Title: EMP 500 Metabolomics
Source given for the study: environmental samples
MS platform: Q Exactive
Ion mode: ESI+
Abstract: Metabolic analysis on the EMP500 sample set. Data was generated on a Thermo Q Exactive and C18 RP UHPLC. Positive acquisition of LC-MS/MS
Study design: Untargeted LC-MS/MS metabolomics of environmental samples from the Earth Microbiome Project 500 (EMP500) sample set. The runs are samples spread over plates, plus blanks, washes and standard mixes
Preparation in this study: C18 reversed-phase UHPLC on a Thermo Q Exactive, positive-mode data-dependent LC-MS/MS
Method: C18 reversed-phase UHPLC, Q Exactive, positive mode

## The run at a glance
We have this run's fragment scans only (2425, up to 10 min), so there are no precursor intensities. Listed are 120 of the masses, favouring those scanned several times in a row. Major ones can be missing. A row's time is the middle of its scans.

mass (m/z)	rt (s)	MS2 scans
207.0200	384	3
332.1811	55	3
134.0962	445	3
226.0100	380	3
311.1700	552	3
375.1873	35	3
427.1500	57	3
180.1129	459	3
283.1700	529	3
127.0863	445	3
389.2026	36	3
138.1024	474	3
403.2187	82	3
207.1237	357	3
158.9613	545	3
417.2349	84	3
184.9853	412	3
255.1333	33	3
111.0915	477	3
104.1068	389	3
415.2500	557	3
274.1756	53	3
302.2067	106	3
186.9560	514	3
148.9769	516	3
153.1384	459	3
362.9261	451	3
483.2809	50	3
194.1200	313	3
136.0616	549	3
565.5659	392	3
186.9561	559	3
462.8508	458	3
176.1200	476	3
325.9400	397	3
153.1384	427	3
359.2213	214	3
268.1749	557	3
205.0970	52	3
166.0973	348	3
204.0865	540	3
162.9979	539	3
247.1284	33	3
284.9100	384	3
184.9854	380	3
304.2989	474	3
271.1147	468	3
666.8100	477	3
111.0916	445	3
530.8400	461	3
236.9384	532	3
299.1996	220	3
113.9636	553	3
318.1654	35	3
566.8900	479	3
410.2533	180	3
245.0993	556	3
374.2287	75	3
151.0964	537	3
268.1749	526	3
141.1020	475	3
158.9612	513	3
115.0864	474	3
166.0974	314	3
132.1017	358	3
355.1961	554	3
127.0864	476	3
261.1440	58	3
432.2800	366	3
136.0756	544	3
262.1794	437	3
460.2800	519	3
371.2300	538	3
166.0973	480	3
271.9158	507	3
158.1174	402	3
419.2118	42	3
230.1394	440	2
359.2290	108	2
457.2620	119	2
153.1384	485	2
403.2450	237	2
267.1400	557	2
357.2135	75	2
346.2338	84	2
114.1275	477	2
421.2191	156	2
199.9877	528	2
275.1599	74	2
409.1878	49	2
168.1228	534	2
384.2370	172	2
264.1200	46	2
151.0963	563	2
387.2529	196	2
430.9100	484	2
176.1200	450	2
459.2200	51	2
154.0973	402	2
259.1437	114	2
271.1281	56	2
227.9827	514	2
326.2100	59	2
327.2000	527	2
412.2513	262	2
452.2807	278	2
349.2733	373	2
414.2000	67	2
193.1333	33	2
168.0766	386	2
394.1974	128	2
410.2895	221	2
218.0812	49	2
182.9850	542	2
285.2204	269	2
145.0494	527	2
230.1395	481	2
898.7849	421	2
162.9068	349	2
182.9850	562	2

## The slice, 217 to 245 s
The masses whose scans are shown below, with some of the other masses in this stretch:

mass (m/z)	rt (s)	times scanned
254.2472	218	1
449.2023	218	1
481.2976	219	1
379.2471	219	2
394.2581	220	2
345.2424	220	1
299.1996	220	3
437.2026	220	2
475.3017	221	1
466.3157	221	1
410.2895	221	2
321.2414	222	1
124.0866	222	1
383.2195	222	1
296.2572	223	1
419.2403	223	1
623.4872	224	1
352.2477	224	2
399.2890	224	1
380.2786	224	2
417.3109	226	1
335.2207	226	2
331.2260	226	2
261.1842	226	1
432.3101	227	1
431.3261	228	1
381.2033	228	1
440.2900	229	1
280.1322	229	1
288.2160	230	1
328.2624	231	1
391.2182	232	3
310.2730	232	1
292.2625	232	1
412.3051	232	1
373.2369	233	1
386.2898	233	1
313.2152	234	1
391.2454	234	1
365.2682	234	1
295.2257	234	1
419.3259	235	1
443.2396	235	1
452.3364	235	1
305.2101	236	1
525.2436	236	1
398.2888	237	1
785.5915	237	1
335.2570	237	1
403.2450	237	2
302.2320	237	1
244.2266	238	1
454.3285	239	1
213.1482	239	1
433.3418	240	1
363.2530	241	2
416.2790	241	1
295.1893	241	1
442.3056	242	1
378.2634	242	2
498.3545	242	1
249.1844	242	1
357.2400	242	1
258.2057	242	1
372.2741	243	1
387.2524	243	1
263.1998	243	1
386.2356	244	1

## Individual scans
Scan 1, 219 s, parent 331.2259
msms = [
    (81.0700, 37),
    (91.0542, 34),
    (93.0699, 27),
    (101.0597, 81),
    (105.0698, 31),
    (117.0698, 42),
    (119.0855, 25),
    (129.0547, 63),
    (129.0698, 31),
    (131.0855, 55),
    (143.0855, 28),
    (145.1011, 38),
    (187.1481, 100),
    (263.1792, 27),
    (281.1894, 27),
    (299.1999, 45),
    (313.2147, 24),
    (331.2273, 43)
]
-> Composition C21H31O3+; not identified further.
Peak assignments: 81.0700 C6H9+; 91.0542 C7H7+; 93.0699 C7H9+; 101.0597 C5H9O2+; 105.0698 C8H9+; 117.0698 C9H9+; 119.0855 C9H11+; 129.0547 C6H9O3+; 129.0698 C10H9+; 131.0855 C10H11+; 143.0855 C11H11+; 145.1011 C11H13+; 187.1481 C14H19+; 263.1792 C20H23+; 281.1894 C20H25O+; 299.1999 C20H27O2+; 331.2273 precursor

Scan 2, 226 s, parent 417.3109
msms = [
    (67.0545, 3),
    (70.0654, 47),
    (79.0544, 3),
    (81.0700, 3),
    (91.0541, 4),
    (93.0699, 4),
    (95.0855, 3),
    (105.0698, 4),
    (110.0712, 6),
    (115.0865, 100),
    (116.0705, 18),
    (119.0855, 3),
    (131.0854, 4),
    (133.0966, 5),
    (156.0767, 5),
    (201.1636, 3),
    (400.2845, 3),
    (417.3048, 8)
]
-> Likely formula C25H40N2O3 ([M+H]+, ion C25H41N2O3+). Class: Carboxylic acids and derivatives.
Peak assignments: 70.0654 C4H8N+; 115.0865 C5H11N2O+; 116.0705 C5H10NO2+; 131.0854 C10H11+; 133.0966 C5H13N2O2+

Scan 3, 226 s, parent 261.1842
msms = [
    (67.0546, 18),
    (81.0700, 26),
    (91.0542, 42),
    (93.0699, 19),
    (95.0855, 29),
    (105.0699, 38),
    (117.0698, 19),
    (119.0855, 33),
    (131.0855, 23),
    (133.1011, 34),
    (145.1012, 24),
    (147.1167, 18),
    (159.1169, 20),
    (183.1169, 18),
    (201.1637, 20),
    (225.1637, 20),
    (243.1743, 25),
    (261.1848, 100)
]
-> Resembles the [M+H-H2O]+ spectrum of FA 20:4;O (m/z 303.2319); the precursor differs by -C3H6. Ion formula C17H25O2+.
Peak assignments: 67.0546 C5H7+; 81.0700 C6H9+; 91.0542 C7H7+; 93.0699 C7H9+; 95.0855 C7H11+; 105.0699 C8H9+; 117.0698 C9H9+; 119.0855 C9H11+; 131.0855 C10H11+; 133.1011 C10H13+; 145.1012 C11H13+; 147.1167 C11H15+; 159.1169 C12H15+; 183.1169 C14H15+; 201.1637 C15H21+; 225.1637 C17H21+; 243.1743 C17H23O+; 261.1848 precursor

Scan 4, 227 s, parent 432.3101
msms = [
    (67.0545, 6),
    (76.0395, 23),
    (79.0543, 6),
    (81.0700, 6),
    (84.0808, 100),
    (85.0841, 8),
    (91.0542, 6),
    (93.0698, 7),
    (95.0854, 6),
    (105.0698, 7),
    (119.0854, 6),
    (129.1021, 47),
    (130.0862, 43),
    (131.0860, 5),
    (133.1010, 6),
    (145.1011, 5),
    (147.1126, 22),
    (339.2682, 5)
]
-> Likely formula C26H41NO4 ([M+H]+, ion C26H42NO4+).
Peak assignments: 67.0545 C5H7+; 76.0395 C2H6NO2+; 79.0543 C6H7+; 81.0700 C6H9+; 84.0808 C5H10N+; 91.0542 C7H7+; 93.0698 C7H9+; 95.0854 C7H11+; 105.0698 C8H9+; 119.0854 C9H11+; 130.0862 C6H12NO2+; 131.0860 C10H11+; 133.1010 C10H13+; 145.1011 C11H13+; 339.2682 C24H35O+

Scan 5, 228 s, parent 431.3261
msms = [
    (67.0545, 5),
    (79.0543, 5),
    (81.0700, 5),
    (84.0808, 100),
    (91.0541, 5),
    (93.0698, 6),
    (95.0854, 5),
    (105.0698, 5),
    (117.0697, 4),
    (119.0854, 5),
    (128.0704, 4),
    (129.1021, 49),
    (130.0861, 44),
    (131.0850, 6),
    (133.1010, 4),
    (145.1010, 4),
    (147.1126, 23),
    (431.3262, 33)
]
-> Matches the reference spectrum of FA 20:5 amide of lysine: C26H42N2O3, ion [M+H]+. Double-bond position and branching are not determined. Class: N-acyl amide.
Peak assignments: 79.0543 C6H7+; 81.0700 C6H9+; 84.0808 C5H10N+; 91.0541 C7H7+; 93.0698 C7H9+; 95.0854 C7H11+; 105.0698 C8H9+; 117.0697 C9H9+; 119.0854 C9H11+; 129.1021 C6H13N2O+; 130.0861 C6H12NO2+; 131.0850 C10H11+; 133.1010 C10H13+; 145.1010 C11H13+; 147.1126 C6H15N2O2+; 431.3262 precursor

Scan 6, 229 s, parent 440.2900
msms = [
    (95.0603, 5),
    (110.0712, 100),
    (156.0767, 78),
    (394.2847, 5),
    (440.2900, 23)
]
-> Likely formula C26H37N3O3 ([M+H]+, ion C26H38N3O3+). Class: Carboxylic acids and derivatives.
Peak assignments: 95.0603 C5H7N2+; 110.0712 C5H8N3+; 156.0767 C6H10N3O2+; 394.2847 C25H36N3O+; 440.2900 precursor

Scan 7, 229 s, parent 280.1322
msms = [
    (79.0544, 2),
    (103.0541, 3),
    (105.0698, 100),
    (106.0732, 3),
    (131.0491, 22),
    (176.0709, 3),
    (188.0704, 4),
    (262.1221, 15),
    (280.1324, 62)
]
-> Best ion formula, uncertain: C18H18NO2+.
Peak assignments: 105.0698 C8H9+; 131.0491 C9H7O+; 262.1221 C18H16NO+; 280.1324 precursor

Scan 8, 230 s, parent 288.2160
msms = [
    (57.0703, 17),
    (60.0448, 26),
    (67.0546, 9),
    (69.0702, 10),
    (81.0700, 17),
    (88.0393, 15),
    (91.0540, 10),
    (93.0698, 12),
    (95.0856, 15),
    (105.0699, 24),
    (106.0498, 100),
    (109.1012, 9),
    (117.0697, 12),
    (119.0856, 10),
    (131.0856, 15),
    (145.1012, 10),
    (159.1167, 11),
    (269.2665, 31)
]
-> Composition C15H30NO4+; not identified further.
Peak assignments: 57.0703 C4H9+; 60.0448 C2H6NO+; 67.0546 C5H7+; 69.0702 C5H9+; 81.0700 C6H9+; 88.0393 C3H6NO2+; 91.0540 C7H7+; 93.0698 C7H9+; 95.0856 C7H11+; 105.0699 C8H9+; 106.0498 C3H8NO3+; 109.1012 C8H13+; 117.0697 C9H9+; 119.0856 C9H11+; 131.0856 C10H11+; 145.1012 C11H13+; 159.1167 C12H15+

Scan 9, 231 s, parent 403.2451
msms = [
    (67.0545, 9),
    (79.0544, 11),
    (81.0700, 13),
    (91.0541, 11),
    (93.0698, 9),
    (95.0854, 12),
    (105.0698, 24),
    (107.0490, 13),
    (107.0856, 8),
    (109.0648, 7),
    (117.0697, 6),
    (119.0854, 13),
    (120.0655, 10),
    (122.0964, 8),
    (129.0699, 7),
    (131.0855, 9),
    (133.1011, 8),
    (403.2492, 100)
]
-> Fragments with one fitting formula: 133.1011 C10H13+, 131.0855 C10H11+, 129.0699 C10H9+, 122.0964 C8H12N+, 120.0655 C4H10NO3+, 119.0854 C9H11+, 117.0697 C9H9+, 109.0648 C7H9O+, 107.0856 C8H11+, 107.0490 C7H7O+, 105.0698 C8H9+, 95.0854 C7H11+, 93.0698 C7H9+, 91.0541 C7H7+, 81.0700 C6H9+, 79.0544 C6H7+, 67.0545 C5H7+.

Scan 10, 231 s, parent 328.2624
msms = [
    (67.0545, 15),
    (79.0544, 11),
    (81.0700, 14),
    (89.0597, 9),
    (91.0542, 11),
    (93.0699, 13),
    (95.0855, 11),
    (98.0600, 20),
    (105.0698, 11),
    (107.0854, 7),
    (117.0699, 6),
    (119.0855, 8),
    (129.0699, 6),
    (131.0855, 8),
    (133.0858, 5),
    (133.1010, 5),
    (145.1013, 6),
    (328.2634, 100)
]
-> Best ion formula, uncertain: C22H34NO+.
Possible structures for C22H33NO [M+H]+ (probability): CCC=CCC=CCC=CCC=CCC=CCCCC1=NCCO1 (in silico) 0.06; none of these 0.94
Peak assignments: 67.0545 C5H7+; 79.0544 C6H7+; 81.0700 C6H9+; 91.0542 C7H7+; 93.0699 C7H9+; 95.0855 C7H11+; 98.0600 C5H8NO+; 105.0698 C8H9+; 107.0854 C8H11+; 117.0699 C9H9+; 119.0855 C9H11+; 129.0699 C10H9+; 131.0855 C10H11+; 133.1010 C10H13+; 145.1013 C11H13+; 328.2634 precursor

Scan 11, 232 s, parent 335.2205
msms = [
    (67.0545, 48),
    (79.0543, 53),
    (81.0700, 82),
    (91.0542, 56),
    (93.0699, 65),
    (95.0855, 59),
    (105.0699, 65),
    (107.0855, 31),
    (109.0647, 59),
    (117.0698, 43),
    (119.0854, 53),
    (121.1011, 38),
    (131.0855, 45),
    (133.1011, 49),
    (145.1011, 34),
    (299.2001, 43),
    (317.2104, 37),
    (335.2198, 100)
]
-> Likely formula C20H30O4 ([M+H]+, ion C20H31O4+).
Peak assignments: 67.0545 C5H7+; 79.0543 C6H7+; 81.0700 C6H9+; 91.0542 C7H7+; 93.0699 C7H9+; 95.0855 C7H11+; 105.0699 C8H9+; 107.0855 C8H11+; 109.0647 C7H9O+; 117.0698 C9H9+; 119.0854 C9H11+; 121.1011 C9H13+; 131.0855 C10H11+; 133.1011 C10H13+; 145.1011 C11H13+; 299.2001 C20H27O2+; 317.2104 C20H29O3+; 335.2198 precursor

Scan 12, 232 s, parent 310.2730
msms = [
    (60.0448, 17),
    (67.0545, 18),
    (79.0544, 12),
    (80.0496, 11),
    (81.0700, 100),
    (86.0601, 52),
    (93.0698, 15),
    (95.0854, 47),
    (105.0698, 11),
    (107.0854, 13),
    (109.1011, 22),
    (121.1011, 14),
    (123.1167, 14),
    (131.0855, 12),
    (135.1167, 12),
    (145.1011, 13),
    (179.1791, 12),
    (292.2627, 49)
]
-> Composition C19H36NO2+; not identified further.
Peak assignments: 60.0448 C2H6NO+; 67.0545 C5H7+; 79.0544 C6H7+; 80.0496 C5H6N+; 81.0700 C6H9+; 86.0601 C4H8NO+; 93.0698 C7H9+; 95.0854 C7H11+; 105.0698 C8H9+; 107.0854 C8H11+; 109.1011 C8H13+; 121.1011 C9H13+; 123.1167 C9H15+; 131.0855 C10H11+; 135.1167 C10H15+; 145.1011 C11H13+; 179.1791 C13H23+; 292.2627 C19H34NO+

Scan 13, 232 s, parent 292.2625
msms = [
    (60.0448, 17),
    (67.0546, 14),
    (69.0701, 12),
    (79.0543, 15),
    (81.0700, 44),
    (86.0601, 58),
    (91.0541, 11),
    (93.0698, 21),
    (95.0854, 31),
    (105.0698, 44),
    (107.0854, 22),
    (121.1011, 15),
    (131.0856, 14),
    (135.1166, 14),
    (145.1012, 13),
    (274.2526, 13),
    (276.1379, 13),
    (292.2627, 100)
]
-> Composition C19H34NO+; not identified further.
Peak assignments: 60.0448 C2H6NO+; 67.0546 C5H7+; 69.0701 C5H9+; 79.0543 C6H7+; 81.0700 C6H9+; 86.0601 C4H8NO+; 91.0541 C7H7+; 93.0698 C7H9+; 95.0854 C7H11+; 105.0698 C8H9+; 107.0854 C8H11+; 121.1011 C9H13+; 131.0856 C10H11+; 135.1166 C10H15+; 145.1012 C11H13+; 274.2526 C19H32N+; 292.2627 precursor

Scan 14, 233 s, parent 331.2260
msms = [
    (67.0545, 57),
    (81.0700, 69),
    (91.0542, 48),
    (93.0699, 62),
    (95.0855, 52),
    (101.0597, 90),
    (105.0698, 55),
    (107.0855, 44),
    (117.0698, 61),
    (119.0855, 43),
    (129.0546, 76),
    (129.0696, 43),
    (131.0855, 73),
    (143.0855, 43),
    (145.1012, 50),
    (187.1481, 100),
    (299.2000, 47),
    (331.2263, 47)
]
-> Composition C21H31O3+; not identified further.
Peak assignments: 67.0545 C5H7+; 81.0700 C6H9+; 91.0542 C7H7+; 93.0699 C7H9+; 95.0855 C7H11+; 101.0597 C5H9O2+; 105.0698 C8H9+; 107.0855 C8H11+; 117.0698 C9H9+; 119.0855 C9H11+; 129.0546 C6H9O3+; 129.0696 C10H9+; 131.0855 C10H11+; 143.0855 C11H11+; 145.1012 C11H13+; 187.1481 C14H19+; 299.2000 C20H27O2+; 331.2263 precursor

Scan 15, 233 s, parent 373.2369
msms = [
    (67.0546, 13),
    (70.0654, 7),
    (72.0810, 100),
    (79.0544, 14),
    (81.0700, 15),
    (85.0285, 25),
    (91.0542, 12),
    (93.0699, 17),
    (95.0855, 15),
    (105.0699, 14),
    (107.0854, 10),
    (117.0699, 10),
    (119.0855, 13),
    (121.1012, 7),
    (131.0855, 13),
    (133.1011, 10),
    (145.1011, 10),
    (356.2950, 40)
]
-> Likely formula C23H32O4 ([M+H]+, ion C23H33O4+).
Peak assignments: 67.0546 C5H7+; 79.0544 C6H7+; 81.0700 C6H9+; 85.0285 C4H5O2+; 91.0542 C7H7+; 93.0699 C7H9+; 95.0855 C7H11+; 105.0699 C8H9+; 107.0854 C8H11+; 117.0699 C9H9+; 119.0855 C9H11+; 121.1012 C9H13+; 131.0855 C10H11+; 133.1011 C10H13+; 145.1011 C11H13+

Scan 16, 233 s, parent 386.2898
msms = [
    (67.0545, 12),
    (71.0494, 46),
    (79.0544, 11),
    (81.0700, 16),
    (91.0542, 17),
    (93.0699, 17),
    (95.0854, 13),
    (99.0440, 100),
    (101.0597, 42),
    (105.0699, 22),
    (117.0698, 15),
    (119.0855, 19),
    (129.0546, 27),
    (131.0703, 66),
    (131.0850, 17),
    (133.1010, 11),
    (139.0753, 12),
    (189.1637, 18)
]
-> Composition C21H40NO5+; not identified further.
Peak assignments: 67.0545 C5H7+; 71.0494 C4H7O+; 79.0544 C6H7+; 81.0700 C6H9+; 91.0542 C7H7+; 93.0699 C7H9+; 95.0854 C7H11+; 99.0440 C5H7O2+; 101.0597 C5H9O2+; 105.0699 C8H9+; 117.0698 C9H9+; 119.0855 C9H11+; 129.0546 C6H9O3+; 131.0703 C6H11O3+; 131.0850 C10H11+; 133.1010 C10H13+; 139.0753 C8H11O2+; 189.1637 C14H21+

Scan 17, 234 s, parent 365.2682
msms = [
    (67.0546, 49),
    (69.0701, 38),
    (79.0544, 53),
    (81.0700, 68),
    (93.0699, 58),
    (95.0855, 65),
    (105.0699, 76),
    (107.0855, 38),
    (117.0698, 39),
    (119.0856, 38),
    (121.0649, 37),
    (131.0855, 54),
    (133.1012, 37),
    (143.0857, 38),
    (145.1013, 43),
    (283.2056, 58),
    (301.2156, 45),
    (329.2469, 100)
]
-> Composition C22H37O4+; not identified further.
Possible structures (probability): CCCCCC(O)C=CC1C(O)CC(O)C1CC=CCCCC(=O)OCC as [M+H-H2O]+ 0.25; Clinprost, CCCCCC(O)C=CC1C(O)CC2C=C(CCCCC(=O)OC)CC21 as [M+H]+ 0.07; CCCCCC(O)C=CC1C(O)CC2OC(CCCC(=O)OCC)CCC21 as [M+H-H2O]+ 0.03; none of these 0.65
Peak assignments: 67.0546 C5H7+; 69.0701 C5H9+; 79.0544 C6H7+; 81.0700 C6H9+; 93.0699 C7H9+; 95.0855 C7H11+; 105.0699 C8H9+; 107.0855 C8H11+; 117.0698 C9H9+; 119.0856 C9H11+; 121.0649 C8H9O+; 131.0855 C10H11+; 133.1012 C10H13+; 143.0857 C11H11+; 145.1013 C11H13+; 283.2056 C20H27O+; 301.2156 C20H29O2+; 329.2469 C22H33O2+

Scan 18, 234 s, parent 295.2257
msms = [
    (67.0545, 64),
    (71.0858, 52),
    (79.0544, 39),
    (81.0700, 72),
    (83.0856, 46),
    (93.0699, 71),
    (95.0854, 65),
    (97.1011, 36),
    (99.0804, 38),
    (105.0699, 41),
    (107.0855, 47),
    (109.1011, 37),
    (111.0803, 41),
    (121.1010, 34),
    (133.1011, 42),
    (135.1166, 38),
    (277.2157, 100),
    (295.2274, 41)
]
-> Composition C18H31O3+; not identified further.
Peak assignments: 67.0545 C5H7+; 71.0858 C5H11+; 79.0544 C6H7+; 81.0700 C6H9+; 83.0856 C6H11+; 93.0699 C7H9+; 95.0854 C7H11+; 97.1011 C7H13+; 99.0804 C6H11O+; 105.0699 C8H9+; 107.0855 C8H11+; 109.1011 C8H13+; 111.0803 C7H11O+; 121.1010 C9H13+; 133.1011 C10H13+; 135.1166 C10H15+; 277.2157 C18H29O2+; 295.2274 precursor

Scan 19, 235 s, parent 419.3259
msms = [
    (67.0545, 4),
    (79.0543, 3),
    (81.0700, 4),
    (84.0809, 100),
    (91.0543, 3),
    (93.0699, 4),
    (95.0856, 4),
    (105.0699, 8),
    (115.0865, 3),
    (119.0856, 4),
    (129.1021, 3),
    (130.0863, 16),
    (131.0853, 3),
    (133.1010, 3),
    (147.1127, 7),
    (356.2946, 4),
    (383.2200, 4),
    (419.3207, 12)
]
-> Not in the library, but it fragments like FA 20:5 amide of lysine offset by -12.0000 = -C. Ion C25H43N2O3+, neutral C25H42N2O3. The link is tentative.
Peak assignments: 67.0545 C5H7+; 79.0543 C6H7+; 81.0700 C6H9+; 84.0809 C5H10N+; 91.0543 C7H7+; 93.0699 C7H9+; 95.0856 C7H11+; 105.0699 C8H9+; 119.0856 C9H11+; 129.1021 C6H13N2O+; 130.0863 C6H12NO2+; 131.0853 C10H11+; 133.1010 C10H13+; 147.1127 C6H15N2O2+; 356.2946 C24H38NO+

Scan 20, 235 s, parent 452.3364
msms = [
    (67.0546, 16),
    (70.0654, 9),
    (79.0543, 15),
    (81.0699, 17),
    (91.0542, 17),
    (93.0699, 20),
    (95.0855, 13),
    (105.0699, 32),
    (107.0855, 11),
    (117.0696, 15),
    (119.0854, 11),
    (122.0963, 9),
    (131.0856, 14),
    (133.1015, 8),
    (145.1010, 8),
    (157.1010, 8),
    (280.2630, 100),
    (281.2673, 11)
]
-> Best ion formula, uncertain: C26H46NO5+.
Peak assignments: 67.0546 C5H7+; 70.0654 C4H8N+; 79.0543 C6H7+; 81.0699 C6H9+; 91.0542 C7H7+; 93.0699 C7H9+; 95.0855 C7H11+; 105.0699 C8H9+; 107.0855 C8H11+; 117.0696 C9H9+; 119.0854 C9H11+; 122.0963 C8H12N+; 131.0856 C10H11+; 133.1015 C10H13+; 145.1010 C11H13+; 157.1010 C12H13+; 280.2630 C18H34NO+

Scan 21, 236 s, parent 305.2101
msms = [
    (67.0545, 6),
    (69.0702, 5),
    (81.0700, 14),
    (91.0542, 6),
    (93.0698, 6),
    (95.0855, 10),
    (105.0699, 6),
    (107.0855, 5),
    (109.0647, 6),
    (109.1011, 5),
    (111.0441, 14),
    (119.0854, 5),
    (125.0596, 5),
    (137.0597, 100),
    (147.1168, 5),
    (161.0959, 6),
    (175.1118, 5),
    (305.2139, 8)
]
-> Composition C19H29O3+; not identified further.
Peak assignments: 67.0545 C5H7+; 69.0702 C5H9+; 81.0700 C6H9+; 91.0542 C7H7+; 93.0698 C7H9+; 95.0855 C7H11+; 105.0699 C8H9+; 107.0855 C8H11+; 109.0647 C7H9O+; 109.1011 C8H13+; 111.0441 C6H7O2+; 119.0854 C9H11+; 125.0596 C7H9O2+; 137.0597 C8H9O2+; 147.1168 C11H15+; 161.0959 C11H13O+; 175.1118 C12H15O+; 305.2139 precursor

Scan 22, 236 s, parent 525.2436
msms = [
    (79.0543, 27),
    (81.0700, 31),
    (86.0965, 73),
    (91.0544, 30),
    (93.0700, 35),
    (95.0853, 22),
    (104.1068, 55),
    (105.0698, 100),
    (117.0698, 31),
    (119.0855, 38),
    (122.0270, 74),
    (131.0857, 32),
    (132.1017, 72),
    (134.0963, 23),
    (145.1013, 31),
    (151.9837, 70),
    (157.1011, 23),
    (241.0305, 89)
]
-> Tentative formulas, best first: C26H41N2O5S2+, score 0.38. Fragments with one fitting formula: 157.1011 C12H13+, 145.1013 C11H13+, 134.0963 C9H12N+, 132.1017 C6H14NO2+, 131.0857 C10H11+, 119.0855 C9H11+, 117.0698 C9H9+, 105.0698 C8H9+, 104.1068 C5H14NO+, 95.0853 C7H11+, 93.0700 C7H9+, 91.0544 C7H7+, 86.0965 C5H12N+, 81.0700 C6H9+, 79.0543 C6H7+.

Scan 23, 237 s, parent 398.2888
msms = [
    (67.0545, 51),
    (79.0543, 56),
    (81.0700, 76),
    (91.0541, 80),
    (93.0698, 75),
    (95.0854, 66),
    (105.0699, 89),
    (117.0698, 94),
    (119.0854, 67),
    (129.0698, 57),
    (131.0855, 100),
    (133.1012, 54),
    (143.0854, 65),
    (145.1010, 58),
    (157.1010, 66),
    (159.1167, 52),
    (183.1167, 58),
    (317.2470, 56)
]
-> Formula C22H36O5, ion [M+NH4]+. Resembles Limaprost (C1(=O)CC(O)C(C=CC(O)CC(C)CCCC)C1CCCCC=CC(=O)O) but not peak for peak; possibly an isomer. Class: Fatty Acyls.
Peak assignments: 67.0545 C5H7+; 79.0543 C6H7+; 81.0700 C6H9+; 91.0541 C7H7+; 93.0698 C7H9+; 95.0854 C7H11+; 105.0699 C8H9+; 117.0698 C9H9+; 119.0854 C9H11+; 129.0698 C10H9+; 131.0855 C10H11+; 133.1012 C10H13+; 143.0854 C11H11+; 145.1010 C11H13+; 157.1010 C12H13+; 159.1167 C12H15+; 183.1167 C14H15+

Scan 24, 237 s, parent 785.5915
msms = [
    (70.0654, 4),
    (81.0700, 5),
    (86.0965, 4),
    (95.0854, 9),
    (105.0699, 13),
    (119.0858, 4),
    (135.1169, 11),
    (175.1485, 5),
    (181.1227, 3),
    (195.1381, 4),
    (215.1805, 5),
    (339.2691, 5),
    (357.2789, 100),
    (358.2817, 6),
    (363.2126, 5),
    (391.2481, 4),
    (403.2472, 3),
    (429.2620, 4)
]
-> Composition C48H81O8+; not identified further. Class: Steroids and steroid derivatives.
Peak assignments: 81.0700 C6H9+; 95.0854 C7H11+; 105.0699 C8H9+; 135.1169 C10H15+; 175.1485 C13H19+; 195.1381 C12H19O2+; 339.2691 C24H35O+; 357.2789 C24H37O2+; 429.2620 C26H37O5+

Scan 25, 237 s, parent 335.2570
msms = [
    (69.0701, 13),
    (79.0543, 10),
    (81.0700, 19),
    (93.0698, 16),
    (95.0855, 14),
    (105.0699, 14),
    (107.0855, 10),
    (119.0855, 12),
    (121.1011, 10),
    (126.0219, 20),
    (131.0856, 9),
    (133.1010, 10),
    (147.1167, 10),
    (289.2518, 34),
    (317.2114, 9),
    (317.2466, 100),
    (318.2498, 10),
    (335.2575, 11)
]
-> Composition C21H35O3+; not identified further.
Peak assignments: 69.0701 C5H9+; 79.0543 C6H7+; 81.0700 C6H9+; 93.0698 C7H9+; 95.0855 C7H11+; 105.0699 C8H9+; 107.0855 C8H11+; 119.0855 C9H11+; 121.1011 C9H13+; 131.0856 C10H11+; 133.1010 C10H13+; 147.1167 C11H15+; 289.2518 C20H33O+; 317.2466 C21H33O2+; 335.2575 precursor

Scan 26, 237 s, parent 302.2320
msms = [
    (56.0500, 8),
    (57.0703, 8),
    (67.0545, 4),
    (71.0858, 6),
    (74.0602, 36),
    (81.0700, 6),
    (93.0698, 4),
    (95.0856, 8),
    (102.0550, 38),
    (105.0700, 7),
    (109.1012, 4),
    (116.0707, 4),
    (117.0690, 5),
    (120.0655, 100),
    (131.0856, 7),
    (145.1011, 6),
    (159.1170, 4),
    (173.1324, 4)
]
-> Likely formula C16H31NO4 ([M+H]+, ion C16H32NO4+). Class: Carboxylic acids and derivatives.
Possible structures for C16H31NO4 [M+H]+ (probability): 2-[dodecanoyl(2-hydroxyethyl)amino]acetic acid, CCCCCCCCCCCC(=O)N(CCO)CC(=O)O 0.39; Thr-C12:0, CCCCCCCCCCCC(=O)NC(C(=O)O)C(C)O 0.09; none of these 0.52
Peak assignments: 56.0500 C3H6N+; 57.0703 C4H9+; 67.0545 C5H7+; 71.0858 C5H11+; 74.0602 C3H8NO+; 81.0700 C6H9+; 93.0698 C7H9+; 95.0856 C7H11+; 102.0550 C4H8NO2+; 105.0700 C8H9+; 109.1012 C8H13+; 116.0707 C5H10NO2+; 117.0690 C9H9+; 120.0655 C4H10NO3+; 131.0856 C10H11+; 145.1011 C11H13+

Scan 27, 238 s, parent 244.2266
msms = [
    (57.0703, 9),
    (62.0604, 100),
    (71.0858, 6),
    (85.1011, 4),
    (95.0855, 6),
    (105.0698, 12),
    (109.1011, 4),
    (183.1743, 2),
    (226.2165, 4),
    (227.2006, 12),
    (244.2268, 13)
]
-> [M+H]+, C14H29NO2, CCCCCCCCCCCC(=O)NCCO, N-lauroylethanolamine [level 2] Shorthand NAE 12:0. Chain, branch and double-bond positions are not determined. Class: Organic nitrogen compounds > Organonitrogen compounds.
Peak assignments: 57.0703 C4H9+; 62.0604 C2H8NO+; 71.0858 C5H11+; 95.0855 C7H11+; 109.1011 C8H13+; 183.1743 C12H23O+; 226.2165 C14H28NO+; 227.2006 C14H27O2+; 244.2268 precursor

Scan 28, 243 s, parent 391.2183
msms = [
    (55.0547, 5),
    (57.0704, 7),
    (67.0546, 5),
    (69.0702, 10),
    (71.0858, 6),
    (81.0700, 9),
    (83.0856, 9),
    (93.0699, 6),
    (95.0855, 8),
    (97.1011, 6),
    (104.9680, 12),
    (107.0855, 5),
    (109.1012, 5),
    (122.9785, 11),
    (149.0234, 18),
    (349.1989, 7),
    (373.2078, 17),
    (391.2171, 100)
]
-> Precursor loses H2O to 373.2078. Fragments with one fitting formula: 109.1012 C8H13+, 107.0855 C8H11+, 97.1011 C7H13+, 95.0855 C7H11+, 93.0699 C7H9+, 83.0856 C6H11+, 81.0700 C6H9+, 71.0858 C5H11+, 69.0702 C5H9+, 67.0546 C5H7+, 57.0704 C4H9+, 55.0547 C4H7+.

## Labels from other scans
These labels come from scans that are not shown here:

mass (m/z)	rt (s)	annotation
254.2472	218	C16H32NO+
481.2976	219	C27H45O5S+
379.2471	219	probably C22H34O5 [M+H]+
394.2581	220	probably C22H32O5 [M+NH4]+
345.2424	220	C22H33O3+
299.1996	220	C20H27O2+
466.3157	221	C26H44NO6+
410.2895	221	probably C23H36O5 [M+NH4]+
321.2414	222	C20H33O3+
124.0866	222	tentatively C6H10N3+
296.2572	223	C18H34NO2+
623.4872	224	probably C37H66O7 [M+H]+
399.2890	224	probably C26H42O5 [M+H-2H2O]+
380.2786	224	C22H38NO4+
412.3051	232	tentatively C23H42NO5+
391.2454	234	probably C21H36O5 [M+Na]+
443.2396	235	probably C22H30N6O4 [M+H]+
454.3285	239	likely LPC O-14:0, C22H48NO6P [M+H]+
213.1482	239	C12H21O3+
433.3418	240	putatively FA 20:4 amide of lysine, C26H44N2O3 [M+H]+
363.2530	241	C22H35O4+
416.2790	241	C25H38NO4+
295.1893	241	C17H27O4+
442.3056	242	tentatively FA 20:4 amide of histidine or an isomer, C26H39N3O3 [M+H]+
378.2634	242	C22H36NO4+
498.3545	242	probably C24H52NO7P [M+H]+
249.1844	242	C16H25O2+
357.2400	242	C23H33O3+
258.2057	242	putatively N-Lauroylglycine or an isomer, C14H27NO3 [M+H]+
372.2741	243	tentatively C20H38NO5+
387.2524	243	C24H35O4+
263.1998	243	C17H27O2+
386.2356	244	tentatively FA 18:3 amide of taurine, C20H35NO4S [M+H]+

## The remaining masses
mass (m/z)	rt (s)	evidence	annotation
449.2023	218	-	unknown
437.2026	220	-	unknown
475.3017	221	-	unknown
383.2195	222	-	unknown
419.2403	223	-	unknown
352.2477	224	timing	probably [M+NH4]+ of the molecule that gives 335.2207 (C20H30O4)
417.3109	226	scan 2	probably C25H40N2O3 [M+H]+
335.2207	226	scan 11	probably C20H30O4 [M+H]+
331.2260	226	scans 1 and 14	C21H31O3+
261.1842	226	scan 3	C17H25O2+
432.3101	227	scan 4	probably C26H41NO4 [M+H]+
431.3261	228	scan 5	putatively FA 20:5 amide of lysine, C26H42N2O3 [M+H]+
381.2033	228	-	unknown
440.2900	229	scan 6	probably C26H37N3O3 [M+H]+
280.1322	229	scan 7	tentatively C18H18NO2+
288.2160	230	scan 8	C15H30NO4+
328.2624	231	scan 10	tentatively C22H34NO+
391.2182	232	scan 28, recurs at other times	unknown (perhaps background, or a peak's tail)
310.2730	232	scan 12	C19H36NO2+
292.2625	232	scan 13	C19H34NO+
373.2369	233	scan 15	probably C23H32O4 [M+H]+
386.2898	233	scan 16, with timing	probably [M+NH4]+ of the molecule that gives 391.2454 (C21H36O5)
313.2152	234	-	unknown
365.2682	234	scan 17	C22H37O4+
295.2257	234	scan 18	C18H31O3+
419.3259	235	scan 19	C25H43N2O3+
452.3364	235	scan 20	tentatively C26H46NO5+
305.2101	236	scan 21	C19H29O3+
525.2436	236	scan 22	unknown
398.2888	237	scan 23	tentatively Limaprost or an isomer, C22H36O5 [M+NH4]+
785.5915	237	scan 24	C48H81O8+
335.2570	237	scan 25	C21H35O3+
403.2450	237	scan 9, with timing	probably [M+Na]+ of the molecule that gives 398.2888 (tentatively Limaprost or an isomer)
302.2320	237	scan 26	probably C16H31NO4 [M+H]+
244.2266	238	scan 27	putatively N-lauroylethanolamine or an isomer, C14H29NO2 [M+H]+

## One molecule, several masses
- At 226 s, 2 masses probably come from one molecule, C20H30O4: 335.2207 [M+H]+ and 352.2477 [M+NH4]+.
- At 234 s, 2 masses probably come from one molecule, C21H36O5: 391.2454 [M+Na]+ and 386.2898 [M+NH4]+.
- At 237 s, 2 masses probably come from one molecule, tentatively Limaprost or an isomer (C22H36O5): 398.2888 [M+NH4]+ and 403.2450 [M+Na]+.